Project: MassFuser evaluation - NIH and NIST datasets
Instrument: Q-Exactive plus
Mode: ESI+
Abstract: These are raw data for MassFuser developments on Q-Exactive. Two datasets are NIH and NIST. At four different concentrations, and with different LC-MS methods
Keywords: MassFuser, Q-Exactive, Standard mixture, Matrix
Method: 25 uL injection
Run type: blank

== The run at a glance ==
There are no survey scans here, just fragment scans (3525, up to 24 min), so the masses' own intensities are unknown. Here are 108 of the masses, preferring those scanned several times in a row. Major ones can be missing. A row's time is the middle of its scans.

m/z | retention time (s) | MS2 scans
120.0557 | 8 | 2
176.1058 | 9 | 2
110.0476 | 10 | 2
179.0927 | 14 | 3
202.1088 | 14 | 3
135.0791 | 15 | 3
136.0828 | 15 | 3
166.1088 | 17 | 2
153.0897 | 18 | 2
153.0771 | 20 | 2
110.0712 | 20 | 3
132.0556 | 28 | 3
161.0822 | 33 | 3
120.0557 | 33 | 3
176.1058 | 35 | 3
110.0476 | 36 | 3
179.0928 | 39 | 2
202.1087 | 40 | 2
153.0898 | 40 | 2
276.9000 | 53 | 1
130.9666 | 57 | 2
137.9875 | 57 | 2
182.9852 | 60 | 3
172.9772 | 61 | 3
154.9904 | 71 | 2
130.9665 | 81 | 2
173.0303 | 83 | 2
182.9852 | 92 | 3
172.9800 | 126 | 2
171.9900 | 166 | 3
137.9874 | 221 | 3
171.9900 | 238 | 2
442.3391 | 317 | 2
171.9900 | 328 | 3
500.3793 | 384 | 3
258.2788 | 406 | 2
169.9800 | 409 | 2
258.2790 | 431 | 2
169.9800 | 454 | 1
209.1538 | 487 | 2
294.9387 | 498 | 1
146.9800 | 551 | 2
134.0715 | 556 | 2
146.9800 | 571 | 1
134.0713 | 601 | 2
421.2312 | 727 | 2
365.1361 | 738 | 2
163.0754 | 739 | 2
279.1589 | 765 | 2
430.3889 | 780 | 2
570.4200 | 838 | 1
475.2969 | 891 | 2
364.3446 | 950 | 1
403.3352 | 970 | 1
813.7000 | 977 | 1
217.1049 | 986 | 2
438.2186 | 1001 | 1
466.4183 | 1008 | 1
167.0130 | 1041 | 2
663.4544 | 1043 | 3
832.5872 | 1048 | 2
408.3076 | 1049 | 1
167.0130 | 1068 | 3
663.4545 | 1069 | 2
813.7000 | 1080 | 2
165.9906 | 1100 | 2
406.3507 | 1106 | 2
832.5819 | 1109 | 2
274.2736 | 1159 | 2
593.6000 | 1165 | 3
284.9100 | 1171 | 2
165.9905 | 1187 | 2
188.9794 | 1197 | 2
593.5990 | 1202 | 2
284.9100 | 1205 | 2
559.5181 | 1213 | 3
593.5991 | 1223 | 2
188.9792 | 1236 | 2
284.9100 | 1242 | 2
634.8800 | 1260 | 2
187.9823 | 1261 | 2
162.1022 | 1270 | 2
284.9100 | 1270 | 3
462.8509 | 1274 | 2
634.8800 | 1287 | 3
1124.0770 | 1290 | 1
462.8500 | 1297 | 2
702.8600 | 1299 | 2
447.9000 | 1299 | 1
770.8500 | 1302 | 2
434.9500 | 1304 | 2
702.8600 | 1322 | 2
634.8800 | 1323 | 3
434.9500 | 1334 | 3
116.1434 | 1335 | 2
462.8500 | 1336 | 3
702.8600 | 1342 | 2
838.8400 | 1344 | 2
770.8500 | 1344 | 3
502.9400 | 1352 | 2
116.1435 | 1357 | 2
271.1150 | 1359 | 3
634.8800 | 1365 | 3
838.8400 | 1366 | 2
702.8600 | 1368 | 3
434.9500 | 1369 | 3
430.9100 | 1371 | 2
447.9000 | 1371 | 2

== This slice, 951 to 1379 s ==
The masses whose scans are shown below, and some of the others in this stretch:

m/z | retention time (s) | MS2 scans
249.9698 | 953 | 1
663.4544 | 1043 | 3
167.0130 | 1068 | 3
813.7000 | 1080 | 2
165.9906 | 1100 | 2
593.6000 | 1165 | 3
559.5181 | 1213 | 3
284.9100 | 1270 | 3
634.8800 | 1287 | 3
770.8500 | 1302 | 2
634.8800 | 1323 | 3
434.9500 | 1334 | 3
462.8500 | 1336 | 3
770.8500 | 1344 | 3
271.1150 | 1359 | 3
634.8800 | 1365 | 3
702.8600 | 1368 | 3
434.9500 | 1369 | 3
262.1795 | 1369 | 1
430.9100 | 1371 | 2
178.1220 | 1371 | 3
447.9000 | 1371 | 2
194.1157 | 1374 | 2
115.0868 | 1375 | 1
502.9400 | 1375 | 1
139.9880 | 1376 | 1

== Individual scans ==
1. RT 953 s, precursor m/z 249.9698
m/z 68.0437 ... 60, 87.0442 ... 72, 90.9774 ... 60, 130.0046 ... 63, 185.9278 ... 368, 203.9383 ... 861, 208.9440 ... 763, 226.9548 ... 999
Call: Likely inorganic or metal-containing ion.

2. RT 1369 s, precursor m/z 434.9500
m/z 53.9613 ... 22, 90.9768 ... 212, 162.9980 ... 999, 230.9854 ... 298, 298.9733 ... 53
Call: Likely inorganic or metal-containing ion.

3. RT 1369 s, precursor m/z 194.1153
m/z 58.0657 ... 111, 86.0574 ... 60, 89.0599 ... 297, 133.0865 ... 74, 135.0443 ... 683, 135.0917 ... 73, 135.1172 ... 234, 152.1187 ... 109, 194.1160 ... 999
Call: Ion C11H16NO2+, likely [M+H]+ of C11H15NO2; structure open.
Assigned peaks:
  m/z 58.0657 C3H8N+
  m/z 135.0443 C8H7O2+
  m/z 135.1172 C10H15+
  m/z 194.1160 C11H16NO2+ (precursor)

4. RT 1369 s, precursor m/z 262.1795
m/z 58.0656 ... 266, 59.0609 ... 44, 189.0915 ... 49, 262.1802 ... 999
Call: Composition C16H24NO2+; not identified further. This scan alone may not settle the call.
Assigned peaks:
  m/z 58.0656 C3H8N+
  m/z 189.0915 C12H13O2+
  m/z 262.1802 C16H24NO2+ (precursor)

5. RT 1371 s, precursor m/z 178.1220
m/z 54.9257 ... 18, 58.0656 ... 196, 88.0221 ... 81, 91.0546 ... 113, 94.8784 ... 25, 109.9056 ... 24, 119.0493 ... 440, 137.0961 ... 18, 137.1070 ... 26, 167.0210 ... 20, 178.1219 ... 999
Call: Ion C11H16NO+, likely [M+H]+ of C11H15NO; structure open.
Assigned peaks:
  m/z 58.0656 C3H8N+
  m/z 91.0546 C7H7+
  m/z 119.0493 C8H7O+
  m/z 137.0961 C9H13O+
  m/z 178.1219 C11H16NO+ (precursor)

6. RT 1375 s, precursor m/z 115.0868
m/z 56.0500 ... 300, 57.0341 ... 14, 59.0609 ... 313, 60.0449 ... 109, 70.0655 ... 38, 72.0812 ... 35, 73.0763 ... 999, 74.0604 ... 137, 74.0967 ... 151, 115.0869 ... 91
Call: Ion C5H11N2O+, likely [M+H]+ of C5H10N2O; structure open.
Assigned peaks:
  m/z 56.0500 C3H6N+
  m/z 59.0609 C2H7N2+
  m/z 60.0449 C2H6NO+
  m/z 73.0763 C3H9N2+
  m/z 74.0604 C3H8NO+
  m/z 115.0869 C5H11N2O+ (precursor)
Chance of each structure for C5H10N2O [M+H]+:
  N-(1-aminopropylidene)acetamide, CCC(N)=NC(C)=O 12%
  N-ethanimidoyl-N-methylacetamide, CC(=N)N(C)C(C)=O 5%
  not listed 83%

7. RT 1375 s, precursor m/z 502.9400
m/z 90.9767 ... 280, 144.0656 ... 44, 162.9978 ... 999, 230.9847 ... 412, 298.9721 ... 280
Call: Likely inorganic or metal-containing ion.

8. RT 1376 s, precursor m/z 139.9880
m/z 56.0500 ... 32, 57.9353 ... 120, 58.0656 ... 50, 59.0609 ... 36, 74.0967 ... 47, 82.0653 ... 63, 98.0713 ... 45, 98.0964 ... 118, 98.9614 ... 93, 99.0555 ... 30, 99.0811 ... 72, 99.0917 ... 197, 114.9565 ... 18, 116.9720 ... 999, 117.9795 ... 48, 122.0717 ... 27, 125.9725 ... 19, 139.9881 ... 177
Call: Probably not a sample metabolite as such: nickel adduct ion, NiC4H6N2+.

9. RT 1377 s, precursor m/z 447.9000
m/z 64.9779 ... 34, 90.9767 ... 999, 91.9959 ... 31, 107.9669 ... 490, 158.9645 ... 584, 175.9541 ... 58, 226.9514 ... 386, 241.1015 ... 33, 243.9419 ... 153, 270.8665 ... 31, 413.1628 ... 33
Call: Likely inorganic or metal-containing ion.

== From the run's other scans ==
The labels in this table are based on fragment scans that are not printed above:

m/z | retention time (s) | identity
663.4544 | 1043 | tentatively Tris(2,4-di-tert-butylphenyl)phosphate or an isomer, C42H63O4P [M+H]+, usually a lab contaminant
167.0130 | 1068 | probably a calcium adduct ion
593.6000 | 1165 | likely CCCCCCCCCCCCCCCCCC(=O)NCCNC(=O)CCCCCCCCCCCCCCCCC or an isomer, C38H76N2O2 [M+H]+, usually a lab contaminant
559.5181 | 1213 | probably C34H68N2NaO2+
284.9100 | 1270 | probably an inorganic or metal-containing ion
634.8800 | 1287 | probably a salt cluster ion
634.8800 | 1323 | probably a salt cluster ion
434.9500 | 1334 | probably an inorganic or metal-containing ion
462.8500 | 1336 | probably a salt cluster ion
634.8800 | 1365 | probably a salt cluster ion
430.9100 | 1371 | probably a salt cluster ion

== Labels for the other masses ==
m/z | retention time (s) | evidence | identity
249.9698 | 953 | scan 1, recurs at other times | probably an inorganic or metal-containing ion (perhaps background, or a peak's tail)
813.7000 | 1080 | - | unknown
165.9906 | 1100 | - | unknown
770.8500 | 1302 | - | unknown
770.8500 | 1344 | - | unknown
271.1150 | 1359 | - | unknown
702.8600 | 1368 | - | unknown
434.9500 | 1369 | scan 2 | probably an inorganic or metal-containing ion
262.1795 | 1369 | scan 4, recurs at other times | probably C16H24NO2+ (perhaps background, or a peak's tail)
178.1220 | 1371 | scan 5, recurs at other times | probably C11H15NO [M+H]+ (perhaps background, or a peak's tail)
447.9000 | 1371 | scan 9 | probably an inorganic or metal-containing ion
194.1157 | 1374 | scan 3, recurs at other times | probably C11H15NO2 [M+H]+ (perhaps background, or a peak's tail)
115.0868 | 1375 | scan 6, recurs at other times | probably C5H10N2O [M+H]+ (perhaps background, or a peak's tail)
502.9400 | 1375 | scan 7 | probably an inorganic or metal-containing ion
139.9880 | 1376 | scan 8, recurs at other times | probably a nickel adduct ion (perhaps background, or a peak's tail)